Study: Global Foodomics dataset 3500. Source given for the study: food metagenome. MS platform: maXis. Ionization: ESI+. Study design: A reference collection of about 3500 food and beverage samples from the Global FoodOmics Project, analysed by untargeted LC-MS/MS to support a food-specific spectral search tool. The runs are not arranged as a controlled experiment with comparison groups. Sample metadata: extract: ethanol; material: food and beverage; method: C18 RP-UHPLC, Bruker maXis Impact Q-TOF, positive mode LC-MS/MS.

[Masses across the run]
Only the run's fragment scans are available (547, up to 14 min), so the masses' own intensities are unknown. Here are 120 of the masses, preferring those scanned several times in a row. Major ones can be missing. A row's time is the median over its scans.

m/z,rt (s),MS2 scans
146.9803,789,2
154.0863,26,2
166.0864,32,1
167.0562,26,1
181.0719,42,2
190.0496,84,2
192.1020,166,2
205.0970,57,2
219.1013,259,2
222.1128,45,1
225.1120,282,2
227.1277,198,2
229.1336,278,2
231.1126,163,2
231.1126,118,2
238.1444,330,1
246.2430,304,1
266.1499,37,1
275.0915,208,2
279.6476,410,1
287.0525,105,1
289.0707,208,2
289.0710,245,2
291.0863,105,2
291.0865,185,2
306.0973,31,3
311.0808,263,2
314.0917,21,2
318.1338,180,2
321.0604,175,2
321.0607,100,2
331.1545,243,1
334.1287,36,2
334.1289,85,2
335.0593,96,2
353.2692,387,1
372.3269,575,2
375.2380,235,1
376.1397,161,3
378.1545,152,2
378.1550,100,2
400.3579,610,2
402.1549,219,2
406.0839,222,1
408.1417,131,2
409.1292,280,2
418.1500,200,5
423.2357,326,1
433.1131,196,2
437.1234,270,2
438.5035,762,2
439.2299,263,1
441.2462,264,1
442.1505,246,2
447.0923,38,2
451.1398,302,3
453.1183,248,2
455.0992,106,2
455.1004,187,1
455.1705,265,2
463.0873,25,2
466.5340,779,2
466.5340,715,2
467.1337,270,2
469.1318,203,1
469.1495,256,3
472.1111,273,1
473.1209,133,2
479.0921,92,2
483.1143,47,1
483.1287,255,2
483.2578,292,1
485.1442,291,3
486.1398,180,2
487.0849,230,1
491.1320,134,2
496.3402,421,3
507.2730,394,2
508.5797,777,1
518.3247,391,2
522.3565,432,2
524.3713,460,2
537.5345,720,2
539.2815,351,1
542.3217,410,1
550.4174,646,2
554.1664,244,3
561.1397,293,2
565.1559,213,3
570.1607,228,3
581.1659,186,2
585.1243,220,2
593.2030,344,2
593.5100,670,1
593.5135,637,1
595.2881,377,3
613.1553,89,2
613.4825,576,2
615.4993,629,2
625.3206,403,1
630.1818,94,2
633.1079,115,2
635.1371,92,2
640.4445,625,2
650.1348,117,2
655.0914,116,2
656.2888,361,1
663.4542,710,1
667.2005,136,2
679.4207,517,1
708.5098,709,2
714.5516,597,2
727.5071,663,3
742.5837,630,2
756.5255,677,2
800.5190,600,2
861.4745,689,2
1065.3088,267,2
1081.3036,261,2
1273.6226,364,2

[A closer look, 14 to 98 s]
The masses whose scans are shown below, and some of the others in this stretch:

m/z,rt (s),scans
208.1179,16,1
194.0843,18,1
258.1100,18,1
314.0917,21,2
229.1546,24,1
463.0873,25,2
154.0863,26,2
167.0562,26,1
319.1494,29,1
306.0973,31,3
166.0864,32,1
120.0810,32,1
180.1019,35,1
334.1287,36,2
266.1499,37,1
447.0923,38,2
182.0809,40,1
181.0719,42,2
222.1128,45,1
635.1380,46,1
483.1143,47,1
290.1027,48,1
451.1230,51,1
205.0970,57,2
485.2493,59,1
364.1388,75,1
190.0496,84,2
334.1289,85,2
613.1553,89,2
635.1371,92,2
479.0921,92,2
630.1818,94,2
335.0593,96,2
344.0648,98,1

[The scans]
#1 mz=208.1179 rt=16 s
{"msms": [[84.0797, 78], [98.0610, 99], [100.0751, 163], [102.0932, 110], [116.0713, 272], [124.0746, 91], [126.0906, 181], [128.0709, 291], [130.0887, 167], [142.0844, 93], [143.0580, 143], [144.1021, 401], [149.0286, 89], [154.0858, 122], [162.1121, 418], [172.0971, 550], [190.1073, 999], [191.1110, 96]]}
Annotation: Ion formula C8H18NO5+; adduct and structure open. Confidence 1.00.
Peaks:
  190.1073 C8H16NO4+
  172.0971 C8H14NO3+
  162.1121 C7H16NO3+
  154.0858 C8H12NO2+
  144.1021 C7H14NO2+
  128.0709 C6H10NO2+
  126.0906 C7H12NO+
  116.0713 C5H10NO2+
  100.0751 C5H10NO+
  98.0610 C5H8NO+
Possible structures for C8H17NO5 [M+H]+ (probability):
  Miglitol, OCCN1CC(O)C(O)C(O)C1CO (38%)
  CC(O)C(O)C1NC(CO)C(O)C1O (8%)
  N-Ethylglycocyamine, CCN=CC(O)C(O)C(O)C(O)CO (5%)
  something else (49%)

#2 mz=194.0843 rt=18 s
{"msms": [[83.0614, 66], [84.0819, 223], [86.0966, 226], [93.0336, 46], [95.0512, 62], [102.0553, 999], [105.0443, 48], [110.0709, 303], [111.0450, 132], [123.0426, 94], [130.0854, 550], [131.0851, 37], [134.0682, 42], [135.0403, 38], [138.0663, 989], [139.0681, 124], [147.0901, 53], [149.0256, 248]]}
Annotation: Best ion formula, uncertain: C7H16NO3S+. This spectrum alone may not be enough to confirm it.

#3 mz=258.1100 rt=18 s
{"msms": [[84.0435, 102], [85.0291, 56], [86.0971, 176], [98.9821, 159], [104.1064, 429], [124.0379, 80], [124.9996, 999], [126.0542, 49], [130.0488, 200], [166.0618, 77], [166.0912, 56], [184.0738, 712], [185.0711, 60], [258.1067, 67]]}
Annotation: Ion formula C8H21NO6P+; adduct and structure open. Confidence 1.00. Likely class: Glycerophospholipids.
Peaks:
  184.0738 C5H15NO4P+
  126.0542 C6H8NO2+
  124.9996 C2H6O4P+
  104.1064 C5H14NO+
  86.0971 C5H12N+
  85.0291 C4H5O2+
  84.0435 C4H6NO+

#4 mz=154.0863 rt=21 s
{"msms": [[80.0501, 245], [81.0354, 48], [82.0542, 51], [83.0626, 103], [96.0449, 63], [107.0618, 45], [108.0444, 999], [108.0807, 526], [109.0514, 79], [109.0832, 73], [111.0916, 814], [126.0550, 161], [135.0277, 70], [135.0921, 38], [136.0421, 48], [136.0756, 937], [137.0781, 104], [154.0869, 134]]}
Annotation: C8H12NO2+; most likely C8H11NO2 as [M+H]+. No structure assigned. Confidence 0.83.
Peaks:
  154.0869 C8H12NO2+ (precursor)
  136.0756 C8H10NO+
  126.0550 C6H8NO2+
  108.0807 C7H10N+
  108.0444 C6H6NO+
  96.0449 C5H6NO+
  80.0501 C5H6N+

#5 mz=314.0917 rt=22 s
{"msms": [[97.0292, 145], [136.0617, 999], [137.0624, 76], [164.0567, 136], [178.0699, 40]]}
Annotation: Putatively 5'-Deoxy-5'-(methylsulfinyl)adenosine (C11H15N5O4S, [M+H]+): CS(=O)CC1OC(n2cnc3c(N)ncnc32)C(O)C1O A positional isomer or stereoisomer could give the same spectrum.
Peaks:
  164.0567 C6H6N5O+
  136.0617 C5H6N5+ protonated adenine
  97.0292 C5H5O2+

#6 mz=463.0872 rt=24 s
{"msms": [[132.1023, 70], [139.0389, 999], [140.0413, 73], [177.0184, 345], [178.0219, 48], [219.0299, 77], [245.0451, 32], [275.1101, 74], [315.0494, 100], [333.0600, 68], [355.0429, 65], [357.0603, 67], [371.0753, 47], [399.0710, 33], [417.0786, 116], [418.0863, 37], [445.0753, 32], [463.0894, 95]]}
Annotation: Ion formula C21H19O12+; adduct and structure open. Confidence 0.99.
Peaks:
  463.0894 C21H19O12+ (precursor)
  371.0753 C19H15O8+
  357.0603 C18H13O8+
  333.0600 C16H13O8+
  315.0494 C16H11O7+
  219.0299 C11H7O5+
  177.0184 C9H5O4+
  139.0389 C7H7O3+

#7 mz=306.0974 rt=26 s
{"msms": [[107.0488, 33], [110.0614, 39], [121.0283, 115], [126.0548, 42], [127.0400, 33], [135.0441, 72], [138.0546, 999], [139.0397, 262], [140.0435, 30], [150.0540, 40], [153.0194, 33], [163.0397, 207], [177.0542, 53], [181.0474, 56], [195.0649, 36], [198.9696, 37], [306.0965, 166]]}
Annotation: C15H16NO6+; most likely C15H15NO6 as [M+H]+. No structure assigned. Confidence 0.87. Likely class: Flavonoids.
Peaks:
  306.0965 C15H16NO6+ (precursor)
  177.0542 C10H9O3+
  163.0397 C9H7O3+
  139.0397 C7H7O3+
  138.0546 C7H8NO2+
  135.0441 C8H7O2+
  126.0548 C6H8NO2+
  121.0283 C7H5O2+

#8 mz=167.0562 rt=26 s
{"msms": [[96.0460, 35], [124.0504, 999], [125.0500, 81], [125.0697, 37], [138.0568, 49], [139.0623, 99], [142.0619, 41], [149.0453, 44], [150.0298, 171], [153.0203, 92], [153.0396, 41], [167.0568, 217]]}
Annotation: Best ion formula, uncertain: C6H7N4O2+. This spectrum alone may not be enough to confirm it. Confidence 0.80.
Peaks:
  167.0568 C6H7N4O2+ (precursor)
  150.0298 C6H4N3O2+
  149.0453 C6H5N4O+
  139.0623 C5H7N4O+
  124.0504 C5H6N3O+
Possible structures for C6H6N4O2 [M+H]+ (probability):
  7-methylxanthine, Cn1cnc2nc(O)nc(O)c21 (9%)
  Cn1c(O)nc(O)c2ncnc1-2 (in silico) (3%)
  something else (88%)

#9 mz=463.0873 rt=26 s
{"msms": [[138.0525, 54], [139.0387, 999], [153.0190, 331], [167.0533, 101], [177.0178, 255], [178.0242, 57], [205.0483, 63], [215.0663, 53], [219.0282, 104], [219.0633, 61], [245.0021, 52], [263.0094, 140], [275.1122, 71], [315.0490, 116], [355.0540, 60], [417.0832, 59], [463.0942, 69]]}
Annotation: Ion formula C21H19O12+; adduct and structure open. Confidence 0.99.
Peaks:
  417.0832 C20H17O10+
  219.0282 C11H7O5+
  177.0178 C9H5O4+
  153.0190 C7H5O4+
  139.0387 C7H7O3+

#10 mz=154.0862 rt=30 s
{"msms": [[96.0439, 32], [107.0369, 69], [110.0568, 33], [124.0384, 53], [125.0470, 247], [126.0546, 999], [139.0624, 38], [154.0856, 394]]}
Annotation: Ion formula C8H12NO2+; adduct and structure open. Confidence 0.99.
Peaks:
  154.0856 C8H12NO2+ (precursor)
  126.0546 C6H8NO2+
  125.0470 C6H7NO2+•
Possible structures for C8H11NO2 [M+H]+ (probability):
  1-ethyl-3-hydroxy-2-methylpyridin-4-one, CCn1ccc(=O)c(O)c1C (24%)
  something else (76%)

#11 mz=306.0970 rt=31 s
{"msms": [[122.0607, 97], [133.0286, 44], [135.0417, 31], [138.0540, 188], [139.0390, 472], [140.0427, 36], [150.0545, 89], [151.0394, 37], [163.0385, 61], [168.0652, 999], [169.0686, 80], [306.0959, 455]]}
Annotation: C15H16NO6+; most likely C15H15NO6 as [M+H]+. No structure assigned. Confidence 0.96.
Peaks:
  306.0959 C15H16NO6+ (precursor)
  168.0652 C8H10NO3+
  163.0385 C9H7O3+
  150.0545 C8H8NO2+
  139.0390 C7H7O3+
  133.0286 C8H5O2+
  122.0607 C7H8NO+
Possible structures for C15H15NO6 [M+H]+ (probability):
  Nc1c(O)cc(C2Oc3cc(O)cc(O)c3CC2O)cc1O (15%)
  Nc1cc(C2Oc3cc(O)cc(O)c3CC2O)cc(O)c1O (in silico) (4%)
  something else (81%)

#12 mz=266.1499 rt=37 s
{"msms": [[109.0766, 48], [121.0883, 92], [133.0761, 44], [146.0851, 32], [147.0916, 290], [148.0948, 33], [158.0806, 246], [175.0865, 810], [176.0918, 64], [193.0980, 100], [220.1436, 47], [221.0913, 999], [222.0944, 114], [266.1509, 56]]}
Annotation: Precursor loses C2H7N to 221.0913, C3H9NO2 to 175.0865. Low-mass fragments fit 147.0916 C9H11N2+. No confident formula. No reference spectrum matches.

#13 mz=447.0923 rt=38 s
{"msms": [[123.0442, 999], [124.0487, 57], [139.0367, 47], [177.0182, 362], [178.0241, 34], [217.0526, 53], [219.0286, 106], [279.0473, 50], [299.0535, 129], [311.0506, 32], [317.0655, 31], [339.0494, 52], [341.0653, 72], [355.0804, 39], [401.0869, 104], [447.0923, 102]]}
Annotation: Ion formula C21H19O11+; adduct and structure open. Confidence 0.99.
Peaks:
  447.0923 C21H19O11+ (precursor)
  401.0869 C20H17O9+
  341.0653 C18H13O7+
  339.0494 C18H11O7+
  219.0286 C11H7O5+
  177.0182 C9H5O4+
  123.0442 C7H7O2+

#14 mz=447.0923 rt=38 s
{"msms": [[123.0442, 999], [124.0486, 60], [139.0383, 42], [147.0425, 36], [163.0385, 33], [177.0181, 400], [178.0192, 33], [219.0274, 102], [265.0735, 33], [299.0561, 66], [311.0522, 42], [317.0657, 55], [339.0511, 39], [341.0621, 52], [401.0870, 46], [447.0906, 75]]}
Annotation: Ion formula C21H19O11+; adduct and structure open. Confidence 0.99.
Peaks:
  447.0906 C21H19O11+ (precursor)
  401.0870 C20H17O9+
  317.0657 C16H13O7+
  299.0561 C16H11O6+
  177.0181 C9H5O4+
  139.0383 C7H7O3+
  123.0442 C7H7O2+

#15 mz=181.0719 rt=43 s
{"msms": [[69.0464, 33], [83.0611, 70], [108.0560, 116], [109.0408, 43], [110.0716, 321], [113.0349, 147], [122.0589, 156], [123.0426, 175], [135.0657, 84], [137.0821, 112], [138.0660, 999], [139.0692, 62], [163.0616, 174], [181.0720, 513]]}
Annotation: Putatively Theobromine (C7H8N4O2, [M+H]+): Cn1cnc2c1c(=O)[nH]c(=O)n2C. Belongs to Imidazopyrimidines.
Peaks:
  181.0720 C7H9N4O2+ (precursor)
  163.0616 C7H7N4O+
  138.0660 C6H8N3O+
  137.0821 C6H9N4+
  123.0426 C5H5N3O+•
  122.0589 C5H6N4+•
  113.0349 C4H5N2O2+
  110.0716 C5H8N3+
  108.0560 C5H6N3+
  83.0611 C4H7N2+

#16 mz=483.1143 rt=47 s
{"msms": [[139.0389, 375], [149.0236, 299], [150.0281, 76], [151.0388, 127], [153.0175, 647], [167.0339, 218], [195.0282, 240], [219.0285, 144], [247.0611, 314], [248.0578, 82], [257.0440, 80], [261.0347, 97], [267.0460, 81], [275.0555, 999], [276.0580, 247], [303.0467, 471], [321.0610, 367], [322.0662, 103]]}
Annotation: Tentatively O=C1c2c(O)cc(OC3OC(CO)C(O)C(O)C3O)cc2OC(c2cc(O)c(O)c(O)c2)C1O or a related isomer (C21H22O13, [M+H]+). Confidence 0.52. Likely class: Flavonoids.
Peaks:
  321.0610 C15H13O8+
  275.0555 C14H11O6+
  257.0440 C14H9O5+
  247.0611 C13H11O5+
  219.0285 C11H7O5+
  195.0282 C9H7O5+
  167.0339 C8H7O4+
  153.0175 C7H5O4+
  151.0388 C8H7O3+
  149.0236 C8H5O3+
  139.0389 C7H7O3+

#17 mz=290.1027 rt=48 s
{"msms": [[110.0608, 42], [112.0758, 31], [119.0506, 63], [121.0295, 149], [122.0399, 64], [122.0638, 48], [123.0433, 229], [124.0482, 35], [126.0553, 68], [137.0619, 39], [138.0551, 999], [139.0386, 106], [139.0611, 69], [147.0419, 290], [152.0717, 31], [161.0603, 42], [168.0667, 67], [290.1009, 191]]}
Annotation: Ion formula C15H16NO5+; adduct and structure open. Confidence 0.98.
Peaks:
  290.1009 C15H16NO5+ (precursor)
  168.0667 C8H10NO3+
  161.0603 C10H9O2+
  139.0386 C7H7O3+
  138.0551 C7H8NO2+
  126.0553 C6H8NO2+
  123.0433 C7H7O2+
  121.0295 C7H5O2+
  110.0608 C6H8NO+
Possible structures for C15H15NO5 [M+H]+ (probability):
  Oc1cc(O)c2c(c1)NC(c1ccc(O)c(O)c1)C(O)C2 (7%)
  Nc1cc(O)c2c(c1)OC(c1ccc(O)c(O)c1)C(O)C2 (7%)
  something else (86%)

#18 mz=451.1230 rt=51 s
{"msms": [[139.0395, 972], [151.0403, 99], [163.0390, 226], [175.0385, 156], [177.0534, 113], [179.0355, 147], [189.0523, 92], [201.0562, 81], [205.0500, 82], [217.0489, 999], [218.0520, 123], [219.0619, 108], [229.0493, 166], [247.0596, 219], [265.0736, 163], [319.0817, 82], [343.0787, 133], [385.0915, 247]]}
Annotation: Ion formula C21H23O11+; adduct and structure open. Confidence 0.99.
Peaks:
  385.0915 C20H17O8+
  319.0817 C16H15O7+
  247.0596 C13H11O5+
  229.0493 C13H9O4+
  217.0489 C12H9O4+
  205.0500 C11H9O4+
  175.0385 C10H7O3+
  163.0390 C9H7O3+
  139.0395 C7H7O3+

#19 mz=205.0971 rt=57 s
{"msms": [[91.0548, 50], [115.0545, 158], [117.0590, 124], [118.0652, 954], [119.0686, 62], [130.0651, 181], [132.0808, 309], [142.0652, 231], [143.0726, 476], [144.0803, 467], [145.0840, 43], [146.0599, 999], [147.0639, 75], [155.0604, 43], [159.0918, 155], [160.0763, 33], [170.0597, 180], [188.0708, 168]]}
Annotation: [M+H]+, C11H12N2O2, NC(Cc1c[nH]c2ccccc12)C(=O)O, Tryptophan [level 2] No standard was run, so an isomer is possible.
Peaks:
  188.0708 C11H10NO2+
  170.0597 C11H8NO+
  159.0918 C10H11N2+ tryptophan immonium
  146.0599 C9H8NO+
  144.0803 C10H10N+
  143.0726 C10H9N+•
  142.0652 C10H8N+
  132.0808 C9H10N+ (piece *Cc1c[nH]c2ccccc12)
  130.0651 C9H8N+ indolylmethyl (quinolinium)
  118.0652 C8H8N+ (piece *c1c[nH]c2ccccc12)
  115.0545 C9H7+
  91.0548 C7H7+

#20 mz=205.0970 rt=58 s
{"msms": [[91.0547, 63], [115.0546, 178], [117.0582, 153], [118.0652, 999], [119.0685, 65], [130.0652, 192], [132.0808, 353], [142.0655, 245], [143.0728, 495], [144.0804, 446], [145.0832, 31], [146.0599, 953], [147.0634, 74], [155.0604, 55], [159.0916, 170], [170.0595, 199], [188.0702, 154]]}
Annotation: Tryptophan, C11H12N2O2, [M+H]+, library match (level 2). SMILES NC(Cc1c[nH]c2ccccc12)C(=O)O Stereochemistry is not determined.
Peaks:
  188.0702 C11H10NO2+
  170.0595 C11H8NO+
  159.0916 C10H11N2+ tryptophan immonium
  146.0599 C9H8NO+
  144.0804 C10H10N+
  143.0728 C10H9N+•
  142.0655 C10H8N+
  132.0808 C9H10N+ (piece *Cc1c[nH]c2ccccc12)
  130.0652 C9H8N+ indolylmethyl (quinolinium)
  118.0652 C8H8N+ (piece *c1c[nH]c2ccccc12)
  117.0582 C8H7N+•
  115.0546 C9H7+
  91.0547 C7H7+

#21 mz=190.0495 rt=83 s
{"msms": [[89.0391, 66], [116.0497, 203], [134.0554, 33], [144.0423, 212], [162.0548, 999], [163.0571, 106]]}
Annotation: C10H7NO3, seen as [M+H]+. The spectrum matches Kynurenic acid, c1c(C(=O)O)[nH]c2ccccc2c1=O (MSI level 2). The spectrum does not separate it from 1-oxo-1,2-dihydroisoquinoline-3-carboxylic acid (O=C(O)c1cc2ccccc2c(=O)[nH]1). (Organoheterocyclic compounds / Quinolines and derivatives).
Peaks:
  162.0548 C9H8NO2+
  116.0497 C8H6N+
  89.0391 C7H5+

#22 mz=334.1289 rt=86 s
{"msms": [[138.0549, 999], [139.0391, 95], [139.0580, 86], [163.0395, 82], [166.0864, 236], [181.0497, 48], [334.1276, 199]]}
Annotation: Low-mass fragments fit 139.0391 C7H7O3+, 138.0549 C7H8NO2+. No confident formula. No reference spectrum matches.

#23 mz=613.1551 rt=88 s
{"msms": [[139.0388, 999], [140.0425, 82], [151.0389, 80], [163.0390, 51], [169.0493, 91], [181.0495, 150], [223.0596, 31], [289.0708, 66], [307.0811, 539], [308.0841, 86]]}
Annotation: Ion formula C30H29O14+; adduct and structure open. Confidence 1.00. Likely class: Flavonoids.
Peaks:
  307.0811 C15H15O7+
  289.0708 C15H13O6+
  181.0495 C9H9O4+
  169.0493 C8H9O4+
  163.0390 C9H7O3+
  151.0389 C8H7O3+
  139.0388 C7H7O3+

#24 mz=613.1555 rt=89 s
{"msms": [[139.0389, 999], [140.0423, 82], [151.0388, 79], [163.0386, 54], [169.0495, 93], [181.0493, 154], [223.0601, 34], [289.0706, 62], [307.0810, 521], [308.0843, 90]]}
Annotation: Ion formula C30H29O14+; adduct and structure open. Confidence 1.00.
Peaks:
  307.0810 C15H15O7+
  289.0706 C15H13O6+
  181.0493 C9H9O4+
  169.0495 C8H9O4+
  163.0386 C9H7O3+
  151.0388 C8H7O3+
  139.0389 C7H7O3+

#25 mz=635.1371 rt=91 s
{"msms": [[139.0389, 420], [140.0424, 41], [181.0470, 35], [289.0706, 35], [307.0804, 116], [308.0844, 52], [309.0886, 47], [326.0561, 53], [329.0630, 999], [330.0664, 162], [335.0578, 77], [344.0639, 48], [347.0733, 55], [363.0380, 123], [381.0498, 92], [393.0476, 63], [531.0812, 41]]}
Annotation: Ion formula C30H28NaO14+; adduct and structure open. Confidence 1.00. Likely class: Flavonoids.
Peaks:
  347.0733 C15H16NaO8+
  335.0578 C10H16NaO11+
  329.0630 C15H14NaO7+
  309.0886 C20H14NaO2+
  139.0389 C7H7O3+

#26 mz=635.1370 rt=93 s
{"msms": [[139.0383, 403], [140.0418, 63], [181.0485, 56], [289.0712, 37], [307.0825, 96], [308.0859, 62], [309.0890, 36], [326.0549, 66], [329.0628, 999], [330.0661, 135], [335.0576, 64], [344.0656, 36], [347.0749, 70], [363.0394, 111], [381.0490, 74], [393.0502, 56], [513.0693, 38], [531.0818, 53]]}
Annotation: Ion formula C30H28NaO14+; adduct and structure open. Confidence 1.00. Likely class: Flavonoids.
Peaks:
  347.0749 C15H16NaO8+
  335.0576 C10H16NaO11+
  329.0628 C15H14NaO7+
  307.0825 C15H15O7+
  139.0383 C7H7O3+

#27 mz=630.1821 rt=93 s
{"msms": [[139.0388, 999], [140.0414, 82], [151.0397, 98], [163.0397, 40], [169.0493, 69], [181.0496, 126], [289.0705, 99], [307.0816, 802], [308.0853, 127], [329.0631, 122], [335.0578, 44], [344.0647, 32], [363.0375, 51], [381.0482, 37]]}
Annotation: Ion formula C30H32NO14+; adduct and structure open. Confidence 0.94. Likely class: Flavonoids.
Peaks:
  307.0816 C15H15O7+
  289.0705 C15H13O6+
  181.0496 C9H9O4+
  169.0493 C8H9O4+
  163.0397 C9H7O3+
  151.0397 C8H7O3+
  139.0388 C7H7O3+

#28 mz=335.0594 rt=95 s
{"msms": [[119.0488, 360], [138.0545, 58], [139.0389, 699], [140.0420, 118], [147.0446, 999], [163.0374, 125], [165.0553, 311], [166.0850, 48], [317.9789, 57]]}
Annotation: Low-mass fragments fit 139.0389 C7H7O3+. Tentative formulas, best first: C11H12N4NaO7+, score 0.23. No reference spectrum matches.

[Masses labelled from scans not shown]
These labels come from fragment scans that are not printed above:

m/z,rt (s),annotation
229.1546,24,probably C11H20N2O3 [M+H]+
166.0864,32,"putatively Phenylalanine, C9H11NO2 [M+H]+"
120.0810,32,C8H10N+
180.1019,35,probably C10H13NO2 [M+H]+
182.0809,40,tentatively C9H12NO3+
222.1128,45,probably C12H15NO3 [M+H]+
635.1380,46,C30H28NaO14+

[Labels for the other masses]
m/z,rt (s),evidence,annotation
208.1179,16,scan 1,C8H18NO5+
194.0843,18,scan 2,tentatively C7H16NO3S+
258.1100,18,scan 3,C8H21NO6P+
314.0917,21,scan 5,"putatively 5'-Deoxy-5'-(methylsulfinyl)adenosine, C11H15N5O4S [M+H]+"
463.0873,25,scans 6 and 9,C21H19O12+
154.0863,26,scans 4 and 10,probably C8H11NO2 [M+H]+
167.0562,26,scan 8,tentatively C6H7N4O2+
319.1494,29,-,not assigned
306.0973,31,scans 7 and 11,probably C15H15NO6 [M+H]+
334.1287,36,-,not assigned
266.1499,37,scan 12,not assigned
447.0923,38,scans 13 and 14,C21H19O11+
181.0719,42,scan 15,"putatively Theobromine, C7H8N4O2 [M+H]+"
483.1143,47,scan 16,"tentatively O=C1c2c(O)cc(OC3OC(CO)C(O)C(O)C3O)cc2OC(c2cc(O)c(O)c(O)c2)C1O or an isomer, C21H22O13 [M+H]+"
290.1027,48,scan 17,C15H16NO5+
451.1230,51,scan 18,C21H23O11+
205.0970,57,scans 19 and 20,"putatively Tryptophan, C11H12N2O2 [M+H]+"
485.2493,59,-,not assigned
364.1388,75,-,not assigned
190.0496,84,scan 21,"putatively Kynurenic acid or an isomer, C10H7NO3 [M+H]+"
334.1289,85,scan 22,not assigned
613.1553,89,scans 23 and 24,C30H29O14+
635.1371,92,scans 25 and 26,C30H28NaO14+
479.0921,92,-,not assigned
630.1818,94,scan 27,C30H32NO14+
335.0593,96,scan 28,not assigned
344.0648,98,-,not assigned